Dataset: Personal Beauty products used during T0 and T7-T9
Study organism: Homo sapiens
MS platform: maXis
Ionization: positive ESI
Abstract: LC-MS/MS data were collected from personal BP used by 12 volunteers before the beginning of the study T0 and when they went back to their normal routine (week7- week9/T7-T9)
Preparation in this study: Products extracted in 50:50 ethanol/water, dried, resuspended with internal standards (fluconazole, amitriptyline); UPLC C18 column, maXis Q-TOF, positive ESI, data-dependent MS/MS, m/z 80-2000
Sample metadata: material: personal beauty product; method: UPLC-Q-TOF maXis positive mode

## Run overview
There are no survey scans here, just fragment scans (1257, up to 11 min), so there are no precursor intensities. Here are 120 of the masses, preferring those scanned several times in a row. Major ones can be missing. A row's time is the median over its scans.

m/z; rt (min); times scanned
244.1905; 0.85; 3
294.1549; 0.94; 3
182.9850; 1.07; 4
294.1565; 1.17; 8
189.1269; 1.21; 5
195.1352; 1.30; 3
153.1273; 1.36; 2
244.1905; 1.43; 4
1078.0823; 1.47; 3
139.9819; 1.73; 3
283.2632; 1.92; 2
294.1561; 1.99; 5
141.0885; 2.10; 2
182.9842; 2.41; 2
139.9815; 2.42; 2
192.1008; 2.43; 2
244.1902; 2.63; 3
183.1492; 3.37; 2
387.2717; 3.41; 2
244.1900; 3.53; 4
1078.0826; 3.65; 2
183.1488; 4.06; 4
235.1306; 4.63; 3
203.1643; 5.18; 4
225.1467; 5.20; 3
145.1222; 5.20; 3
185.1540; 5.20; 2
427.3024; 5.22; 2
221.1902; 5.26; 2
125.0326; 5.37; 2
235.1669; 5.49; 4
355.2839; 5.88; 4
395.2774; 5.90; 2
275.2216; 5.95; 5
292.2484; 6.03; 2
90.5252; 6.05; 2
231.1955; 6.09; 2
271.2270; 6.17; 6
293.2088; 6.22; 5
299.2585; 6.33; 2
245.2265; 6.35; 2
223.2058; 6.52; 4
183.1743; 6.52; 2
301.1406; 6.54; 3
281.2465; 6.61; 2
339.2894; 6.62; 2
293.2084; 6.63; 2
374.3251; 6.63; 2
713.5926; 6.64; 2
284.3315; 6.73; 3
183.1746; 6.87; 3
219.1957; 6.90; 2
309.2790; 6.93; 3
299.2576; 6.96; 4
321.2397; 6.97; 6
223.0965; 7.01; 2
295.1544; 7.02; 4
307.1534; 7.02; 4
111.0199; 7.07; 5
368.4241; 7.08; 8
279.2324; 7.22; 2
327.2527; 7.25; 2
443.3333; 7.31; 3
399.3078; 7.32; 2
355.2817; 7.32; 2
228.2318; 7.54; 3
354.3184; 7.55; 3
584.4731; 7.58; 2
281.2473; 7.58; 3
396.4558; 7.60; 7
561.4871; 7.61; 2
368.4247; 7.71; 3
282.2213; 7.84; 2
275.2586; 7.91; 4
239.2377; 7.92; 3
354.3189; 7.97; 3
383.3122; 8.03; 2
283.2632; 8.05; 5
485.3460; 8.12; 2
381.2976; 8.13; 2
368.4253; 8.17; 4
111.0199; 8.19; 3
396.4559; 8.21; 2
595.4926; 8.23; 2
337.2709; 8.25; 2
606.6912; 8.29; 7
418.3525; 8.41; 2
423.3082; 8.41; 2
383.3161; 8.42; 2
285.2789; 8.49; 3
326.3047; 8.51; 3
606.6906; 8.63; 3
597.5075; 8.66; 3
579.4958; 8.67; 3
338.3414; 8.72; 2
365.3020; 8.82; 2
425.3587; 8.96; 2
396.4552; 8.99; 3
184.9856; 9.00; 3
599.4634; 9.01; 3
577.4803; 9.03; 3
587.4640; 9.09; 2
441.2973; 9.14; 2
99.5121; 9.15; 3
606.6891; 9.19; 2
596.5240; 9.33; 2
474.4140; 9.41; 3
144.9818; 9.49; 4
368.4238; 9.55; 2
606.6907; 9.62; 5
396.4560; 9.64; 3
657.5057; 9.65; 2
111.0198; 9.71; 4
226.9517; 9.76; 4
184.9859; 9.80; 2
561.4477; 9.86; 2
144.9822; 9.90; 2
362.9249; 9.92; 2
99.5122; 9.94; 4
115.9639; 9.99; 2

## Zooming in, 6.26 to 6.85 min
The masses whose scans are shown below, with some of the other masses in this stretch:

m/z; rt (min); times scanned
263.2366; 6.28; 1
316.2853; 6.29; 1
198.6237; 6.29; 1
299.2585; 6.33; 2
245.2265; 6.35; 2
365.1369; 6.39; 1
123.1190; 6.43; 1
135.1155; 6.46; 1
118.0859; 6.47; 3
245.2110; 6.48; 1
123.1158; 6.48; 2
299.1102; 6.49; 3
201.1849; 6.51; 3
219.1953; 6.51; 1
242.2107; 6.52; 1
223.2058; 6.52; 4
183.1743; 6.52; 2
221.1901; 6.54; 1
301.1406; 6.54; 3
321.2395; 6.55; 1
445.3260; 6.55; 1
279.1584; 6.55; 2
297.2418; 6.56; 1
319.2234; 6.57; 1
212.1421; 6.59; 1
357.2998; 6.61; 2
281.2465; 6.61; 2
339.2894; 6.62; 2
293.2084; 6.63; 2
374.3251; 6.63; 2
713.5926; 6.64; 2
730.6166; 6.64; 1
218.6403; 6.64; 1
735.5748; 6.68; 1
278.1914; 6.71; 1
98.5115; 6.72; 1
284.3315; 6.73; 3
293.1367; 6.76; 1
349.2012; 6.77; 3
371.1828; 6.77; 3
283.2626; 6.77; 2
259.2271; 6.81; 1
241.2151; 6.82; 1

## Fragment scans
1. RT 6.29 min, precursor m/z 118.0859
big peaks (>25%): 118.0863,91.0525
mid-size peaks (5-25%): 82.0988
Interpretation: Best ion formula, uncertain: C5H12NO2+. This scan alone may not settle the call.

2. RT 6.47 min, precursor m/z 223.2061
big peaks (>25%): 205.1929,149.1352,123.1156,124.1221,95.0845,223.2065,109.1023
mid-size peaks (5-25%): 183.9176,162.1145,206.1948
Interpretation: Likely formula C15H26O ([M+H]+, ion C15H27O+). Much of the strong signal is not assigned to this ion.

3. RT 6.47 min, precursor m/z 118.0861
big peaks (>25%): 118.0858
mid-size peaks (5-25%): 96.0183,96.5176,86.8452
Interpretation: Best ion formula, uncertain: C5H12NO2+. This scan alone may not settle the call.

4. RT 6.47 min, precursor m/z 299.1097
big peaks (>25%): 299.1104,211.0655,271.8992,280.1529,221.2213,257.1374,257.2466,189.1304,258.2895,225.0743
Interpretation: Best ion formula, uncertain: C12H20NaO7+. Much of the strong signal is not assigned to this ion.

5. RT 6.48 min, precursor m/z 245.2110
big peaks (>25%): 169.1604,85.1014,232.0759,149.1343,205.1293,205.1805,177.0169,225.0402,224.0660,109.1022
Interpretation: Best ion formula, uncertain: C14H29O3+.

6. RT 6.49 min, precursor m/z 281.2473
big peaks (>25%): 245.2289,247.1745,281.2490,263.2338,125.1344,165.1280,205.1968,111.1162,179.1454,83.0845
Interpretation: Ion formula C18H33O2+; adduct and structure open. Much of the strong signal is not assigned to this ion.

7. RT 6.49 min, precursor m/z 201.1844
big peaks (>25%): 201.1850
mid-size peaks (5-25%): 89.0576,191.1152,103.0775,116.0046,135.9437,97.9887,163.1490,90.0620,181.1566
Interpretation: Ion formula C12H25O2+; adduct and structure open. This scan alone may not settle the call. Much of the strong signal is not assigned to this ion.

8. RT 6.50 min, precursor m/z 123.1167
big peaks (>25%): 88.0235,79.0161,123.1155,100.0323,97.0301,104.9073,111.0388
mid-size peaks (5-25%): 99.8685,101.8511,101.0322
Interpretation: Best ion formula, uncertain: C9H15+. This scan alone may not settle the call. Much of the strong signal is not assigned to this ion.

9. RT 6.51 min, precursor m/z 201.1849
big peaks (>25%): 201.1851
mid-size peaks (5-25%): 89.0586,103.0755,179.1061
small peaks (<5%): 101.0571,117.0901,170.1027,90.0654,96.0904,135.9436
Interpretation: Ion formula C12H25O2+; adduct and structure open. Confidence 0.99.
Assigned peaks:
  103.0755 C5H11O2+ loss of C7H14
  117.0901 C6H13O2+ loss of C6H12
  201.1851 C12H25O2+ precursor
Candidates for C12H24O2 [M+H]+, with the chance of each:
  Decyl acetate, CCCCCCCCCCOC(C)=O, p=20%
  Dodecanoic acid, CCCCCCCCCCCC(=O)O, p=12%
  Octyl butyrate, CCCCCCCCOC(=O)CCC, p=8%
  none of these, p=60%

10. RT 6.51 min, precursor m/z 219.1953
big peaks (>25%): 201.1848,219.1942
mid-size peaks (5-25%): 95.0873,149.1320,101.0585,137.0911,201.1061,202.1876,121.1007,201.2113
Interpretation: Likely formula C12H26O3 ([M+H]+, ion C12H27O3+). Confidence 0.78.
Assigned peaks:
  101.0585 C5H9O2+
  121.1007 C9H13+
  149.1320 C11H17+
  201.1848 C12H25O2+ loss of H2O
  219.1942 C12H27O3+ precursor
Candidates for C12H26O3 [M+H]+, with the chance of each:
  8,8-Dimethoxy-2,6-dimethyl-2-octanol, COC(CC(C)CCCC(C)(C)O)OC, p=23%
  1,1,1-triethoxyhexane, CCCCCC(OCC)(OCC)OCC, p=4%
  1-(2-hydroxyhexoxy)hexan-2-ol, CCCCC(O)COCC(O)CCCC, p=4%
  none of these, p=69%

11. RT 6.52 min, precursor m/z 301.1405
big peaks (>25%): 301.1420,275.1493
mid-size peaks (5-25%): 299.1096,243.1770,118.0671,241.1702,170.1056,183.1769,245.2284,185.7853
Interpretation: Ion formula C16H22NaO4+; adduct and structure open. This ion alone may not settle the call. Much of the strong signal is not assigned to this ion.

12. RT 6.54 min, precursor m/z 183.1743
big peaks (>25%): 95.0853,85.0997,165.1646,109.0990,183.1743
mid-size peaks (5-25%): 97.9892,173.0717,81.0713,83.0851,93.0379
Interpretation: Likely formula C12H22O ([M+H]+, ion C12H23O+).

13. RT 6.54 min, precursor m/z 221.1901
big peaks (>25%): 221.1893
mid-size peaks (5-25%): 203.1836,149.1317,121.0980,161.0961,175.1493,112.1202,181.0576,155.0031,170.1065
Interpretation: Best ion formula, uncertain: C15H25O+. Much of the strong signal is not assigned to this ion.

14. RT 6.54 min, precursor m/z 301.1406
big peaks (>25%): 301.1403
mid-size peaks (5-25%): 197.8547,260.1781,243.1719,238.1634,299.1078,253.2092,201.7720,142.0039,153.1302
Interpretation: Best ion formula, uncertain: C16H22NaO4+. This ion alone may not settle the call. Much of the strong signal is not assigned to this ion.

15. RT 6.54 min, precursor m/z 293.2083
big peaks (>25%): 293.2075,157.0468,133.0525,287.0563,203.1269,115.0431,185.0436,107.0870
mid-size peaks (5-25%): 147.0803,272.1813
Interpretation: Best ion formula, uncertain: C16H30NaO3+. This ion alone may not settle the call. Much of the strong signal is not assigned to this ion.

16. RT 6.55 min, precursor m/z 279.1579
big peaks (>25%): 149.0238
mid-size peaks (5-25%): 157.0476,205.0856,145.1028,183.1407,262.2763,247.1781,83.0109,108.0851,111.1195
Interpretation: [M+H]+ of C16H22O4; a weak lead is Dibutyl phthalate, CCCCOC(=O)c1ccccc1C(=O)OCCCC or something close to it. Much of the strong signal is not assigned to this ion.

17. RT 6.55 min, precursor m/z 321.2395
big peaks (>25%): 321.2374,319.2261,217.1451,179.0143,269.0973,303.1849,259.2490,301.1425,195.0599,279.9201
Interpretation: Best ion formula, uncertain: C18H34NaO3+. This ion alone may not settle the call. Much of the strong signal is not assigned to this ion.

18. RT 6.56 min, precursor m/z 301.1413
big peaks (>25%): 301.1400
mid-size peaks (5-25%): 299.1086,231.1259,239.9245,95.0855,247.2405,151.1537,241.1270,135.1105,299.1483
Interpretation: Comes out with scan 16, and together they fit one molecule, C16H22O4, as [M+H]+ there and [M+Na]+ here. That would make the ion C16H22NaO4+.

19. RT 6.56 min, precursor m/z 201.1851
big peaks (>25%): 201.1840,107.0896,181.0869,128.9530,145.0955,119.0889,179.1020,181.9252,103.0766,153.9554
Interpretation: Ion formula C12H25O2+; adduct and structure open. This scan alone may not settle the call. Much of the strong signal is not assigned to this ion.

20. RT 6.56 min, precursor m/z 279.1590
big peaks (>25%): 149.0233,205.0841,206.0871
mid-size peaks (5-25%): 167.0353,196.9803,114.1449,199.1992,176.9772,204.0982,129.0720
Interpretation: [M+H]+ of C16H22O4; a weak lead is Dibutyl phthalate, CCCCOC(=O)c1ccccc1C(=O)OCCCC or something close to it. Much of the strong signal is not assigned to this ion.

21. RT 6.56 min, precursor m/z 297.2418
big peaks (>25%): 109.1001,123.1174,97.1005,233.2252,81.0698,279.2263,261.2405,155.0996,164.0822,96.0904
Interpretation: Ion formula C18H33O3+; adduct and structure open. Much of the strong signal is not assigned to this ion.

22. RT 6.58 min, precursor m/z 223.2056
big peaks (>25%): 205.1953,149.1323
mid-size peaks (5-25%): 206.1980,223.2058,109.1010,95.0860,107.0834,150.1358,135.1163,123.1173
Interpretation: Likely formula C15H26O ([M+H]+, ion C15H27O+). Confidence 0.87.
Assigned peaks:
  95.0860 C7H11+
  109.1010 C8H13+
  123.1173 C9H15+
  135.1163 C10H15+ loss of C5H12O
  149.1323 C11H17+ loss of C4H10O
  205.1953 C15H25+ loss of H2O
  223.2058 C15H27O+ precursor
Candidates for C15H26O [M+H]+, with the chance of each:
  gamma-Eudesmol, CC1=C2CC(C(C)(C)O)CCC2(C)CCC1, p=12%
  Eremoligenol, CC1CCC=C2CCC(C(C)(C)O)CC21C, p=4%
  CC1(C)CCCC2=C1CC(C(C)(C)O)CC2, p=4%
  none of these, p=80%

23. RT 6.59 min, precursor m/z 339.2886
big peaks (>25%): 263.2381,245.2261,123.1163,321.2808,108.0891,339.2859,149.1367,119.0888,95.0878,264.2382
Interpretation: Best ion formula, uncertain: C21H39O3+.

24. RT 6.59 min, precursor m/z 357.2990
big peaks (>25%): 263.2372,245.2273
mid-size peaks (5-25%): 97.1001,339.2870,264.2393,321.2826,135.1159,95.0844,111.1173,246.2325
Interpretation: Ion formula C21H41O4+; adduct and structure open. Confidence 0.97.
Assigned peaks:
  95.0844 C7H11+
  97.1001 C7H13+
  111.1173 C8H15+
  135.1159 C10H15+
  245.2273 C18H29+
  263.2372 C18H31O+
  339.2870 C21H39O3+ loss of H2O

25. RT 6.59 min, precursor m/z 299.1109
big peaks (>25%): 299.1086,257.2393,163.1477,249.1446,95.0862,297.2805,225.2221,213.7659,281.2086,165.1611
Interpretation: Ion formula C12H20NaO7+; adduct and structure open. This ion alone may not settle the call. Much of the strong signal is not assigned to this ion.

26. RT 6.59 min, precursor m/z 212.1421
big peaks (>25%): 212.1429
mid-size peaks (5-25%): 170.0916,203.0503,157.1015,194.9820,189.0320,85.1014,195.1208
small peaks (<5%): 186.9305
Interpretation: Best ion formula, uncertain: C15H18N+. This scan alone may not settle the call.

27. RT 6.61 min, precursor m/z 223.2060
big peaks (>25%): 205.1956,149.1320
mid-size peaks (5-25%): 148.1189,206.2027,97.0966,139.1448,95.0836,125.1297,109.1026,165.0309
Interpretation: Likely formula C15H26O ([M+H]+, ion C15H27O+). Much of the strong signal is not assigned to this ion.

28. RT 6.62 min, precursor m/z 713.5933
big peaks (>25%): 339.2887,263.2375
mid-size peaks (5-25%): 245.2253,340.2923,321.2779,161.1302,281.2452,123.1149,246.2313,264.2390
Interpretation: Best ion formula, uncertain: C42H81O8+. Confidence 0.54.
Assigned peaks:
  245.2253 C18H29+
  263.2375 C18H31O+
  281.2452 C18H33O2+
  321.2779 C21H37O2+
  339.2887 C21H39O3+

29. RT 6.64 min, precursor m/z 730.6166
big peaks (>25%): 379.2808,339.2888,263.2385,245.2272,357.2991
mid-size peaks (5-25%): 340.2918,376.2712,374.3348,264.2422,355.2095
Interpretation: Likely the lipid MG 18:1 (C21H40O4, [2M+NH4]+). This ion alone may not settle the call. Confidence 0.71.
Assigned peaks:
  245.2272 C18H29+
  263.2385 C18H31O+
  339.2888 C21H39O3+
  355.2095 C19H31O6+
  357.2991 C21H41O4+
  376.2712 C19H38NO6+
  379.2808 C23H39O4+

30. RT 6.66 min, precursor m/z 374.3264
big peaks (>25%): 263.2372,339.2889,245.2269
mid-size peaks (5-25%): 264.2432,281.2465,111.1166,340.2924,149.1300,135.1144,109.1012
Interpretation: Comes out with scan 29, and the two masses fit one molecule, C21H40O4, as [2M+NH4]+ there and [M+NH4]+ here. The ion is then C21H44NO4+.
Assigned peaks:
  109.1012 C8H13+
  111.1166 C8H15+
  245.2269 C18H29+
  263.2372 C18H31O+
  281.2465 C18H33O2+
  339.2889 C21H39O3+ loss of H2O + NH3

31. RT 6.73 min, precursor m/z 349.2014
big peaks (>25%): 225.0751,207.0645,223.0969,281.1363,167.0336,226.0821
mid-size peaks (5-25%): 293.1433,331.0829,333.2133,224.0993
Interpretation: Best ion formula, uncertain: C20H29O5+. Confidence 0.81.
Assigned peaks:
  167.0336 C8H7O4+
  207.0645 C11H11O4+
  223.0969 C12H15O4+
  225.0751 C11H13O5+
  281.1363 C15H21O5+ loss of C5H8

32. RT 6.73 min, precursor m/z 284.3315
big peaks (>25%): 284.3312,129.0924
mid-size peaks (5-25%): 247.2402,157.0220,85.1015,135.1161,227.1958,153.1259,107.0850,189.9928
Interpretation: Best ion formula, uncertain: C19H42N+. This scan alone may not settle the call. Much of the strong signal is not assigned to this ion.

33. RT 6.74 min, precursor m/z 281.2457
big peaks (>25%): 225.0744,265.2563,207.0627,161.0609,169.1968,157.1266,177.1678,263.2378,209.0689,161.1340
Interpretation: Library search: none. No formula scored well.

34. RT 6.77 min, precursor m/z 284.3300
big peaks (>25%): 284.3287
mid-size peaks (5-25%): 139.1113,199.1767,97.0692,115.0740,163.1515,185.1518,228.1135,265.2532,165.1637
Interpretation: Best ion formula, uncertain: C19H42N+. This scan alone may not settle the call. Much of the strong signal is not assigned to this ion.

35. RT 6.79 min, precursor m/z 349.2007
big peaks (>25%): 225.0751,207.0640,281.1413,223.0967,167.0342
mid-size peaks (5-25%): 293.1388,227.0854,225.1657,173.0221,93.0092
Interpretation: Best ion formula, uncertain: C20H29O5+. Confidence 0.83.
Assigned peaks:
  167.0342 C8H7O4+
  207.0640 C11H11O4+
  223.0967 C12H15O4+
  225.0751 C11H13O5+
  293.1388 C16H21O5+ loss of C4H8

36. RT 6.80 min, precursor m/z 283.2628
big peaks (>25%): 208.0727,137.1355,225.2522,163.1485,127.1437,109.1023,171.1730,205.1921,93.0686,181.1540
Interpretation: Best ion formula, uncertain: C18H35O2+. Much of the strong signal is not assigned to this ion.

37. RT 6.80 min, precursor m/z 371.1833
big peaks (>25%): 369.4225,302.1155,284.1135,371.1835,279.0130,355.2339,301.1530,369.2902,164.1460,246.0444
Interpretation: Best ion formula, uncertain: C20H28NaO5+. This ion alone may not settle the call. Much of the strong signal is not assigned to this ion.

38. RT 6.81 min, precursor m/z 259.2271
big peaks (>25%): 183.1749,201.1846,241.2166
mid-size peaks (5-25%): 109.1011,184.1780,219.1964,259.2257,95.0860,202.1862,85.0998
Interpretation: Ion formula C15H31O3+; adduct and structure open. Confidence 1.00. Likely class: Fatty Acyls.
Assigned peaks:
  85.0998 C6H13+
  95.0860 C7H11+
  109.1011 C8H13+
  183.1749 C12H23O+ loss of C3H8O2
  201.1846 C12H25O2+ loss of C3H6O
  219.1964 C12H27O3+ loss of C3H4
  241.2166 C15H29O2+ loss of H2O
  259.2257 C15H31O3+ precursor

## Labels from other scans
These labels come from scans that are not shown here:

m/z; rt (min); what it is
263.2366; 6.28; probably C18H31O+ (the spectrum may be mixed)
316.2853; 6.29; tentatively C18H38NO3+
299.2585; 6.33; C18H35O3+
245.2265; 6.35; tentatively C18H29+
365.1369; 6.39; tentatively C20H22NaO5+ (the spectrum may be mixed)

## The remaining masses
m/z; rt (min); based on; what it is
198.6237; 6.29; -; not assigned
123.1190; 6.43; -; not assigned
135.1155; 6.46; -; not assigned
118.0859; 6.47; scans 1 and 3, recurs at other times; tentatively C5H12NO2+ (perhaps background, or a peak's tail)
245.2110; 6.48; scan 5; tentatively C14H29O3+
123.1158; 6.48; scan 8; tentatively C9H15+ (the spectrum may be mixed)
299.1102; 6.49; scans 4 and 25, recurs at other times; tentatively C12H20NaO7+ (the spectrum may be mixed) (perhaps background, or a peak's tail)
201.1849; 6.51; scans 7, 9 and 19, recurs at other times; probably C12H25O2+ (the spectrum may be mixed) (perhaps background, or a peak's tail)
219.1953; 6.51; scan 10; probably C12H26O3 [M+H]+
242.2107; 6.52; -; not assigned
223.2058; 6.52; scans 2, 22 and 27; probably C15H26O [M+H]+ (the spectrum may be mixed)
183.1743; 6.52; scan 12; probably C12H22O [M+H]+
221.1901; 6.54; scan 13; tentatively C15H25O+ (the spectrum may be mixed)
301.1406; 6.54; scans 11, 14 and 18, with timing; probably [M+Na]+ of the molecule that gives 279.1584 (tentatively Dibutyl phthalate or an isomer), usually a lab contaminant
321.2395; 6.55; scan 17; tentatively C18H34NaO3+ (the spectrum may be mixed)
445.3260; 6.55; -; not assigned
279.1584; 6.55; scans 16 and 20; tentatively Dibutyl phthalate or an isomer, C16H22O4 [M+H]+ (the spectrum may be mixed), usually a lab contaminant
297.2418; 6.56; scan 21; probably C18H33O3+ (the spectrum may be mixed)
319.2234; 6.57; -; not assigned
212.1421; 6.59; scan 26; tentatively C15H18N+
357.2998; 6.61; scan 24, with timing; probably [M+H]+ of the molecule that gives 730.6166 (likely MG 18:1)
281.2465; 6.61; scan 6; probably C18H33O2+ (the spectrum may be mixed)
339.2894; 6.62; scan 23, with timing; probably [M+H-H2O]+ of the molecule that gives 730.6166 (likely MG 18:1)
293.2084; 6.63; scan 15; tentatively C16H30NaO3+ (the spectrum may be mixed)
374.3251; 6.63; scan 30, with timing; probably [M+NH4]+ of the molecule that gives 730.6166 (likely MG 18:1)
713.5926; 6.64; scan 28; tentatively C42H81O8+
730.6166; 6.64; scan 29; likely MG 18:1, C21H40O4 [2M+NH4]+
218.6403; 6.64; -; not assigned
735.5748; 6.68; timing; probably [2M+Na]+ of the molecule that gives 730.6166 (likely MG 18:1)
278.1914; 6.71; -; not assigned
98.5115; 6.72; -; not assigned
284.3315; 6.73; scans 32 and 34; tentatively C19H42N+ (the spectrum may be mixed)
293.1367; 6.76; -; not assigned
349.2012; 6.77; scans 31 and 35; tentatively C20H29O5+
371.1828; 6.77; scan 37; tentatively C20H28NaO5+ (the spectrum may be mixed)
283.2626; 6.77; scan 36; tentatively C18H35O2+ (the spectrum may be mixed)
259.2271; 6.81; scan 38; C15H31O3+
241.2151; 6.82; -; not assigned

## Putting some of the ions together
- At 6.55 min, 2 masses probably come from one molecule, tentatively Dibutyl phthalate or an isomer (C16H22O4), usually a lab contaminant: 279.1584 [M+H]+ and 301.1406 [M+Na]+.
- At 6.64 min, 5 masses probably come from one molecule, likely MG 18:1 (C21H40O4): 730.6166 [2M+NH4]+, 357.2998 [M+H]+, 374.3251 [M+NH4]+, 339.2894 [M+H-H2O]+ and 735.5748 [2M+Na]+.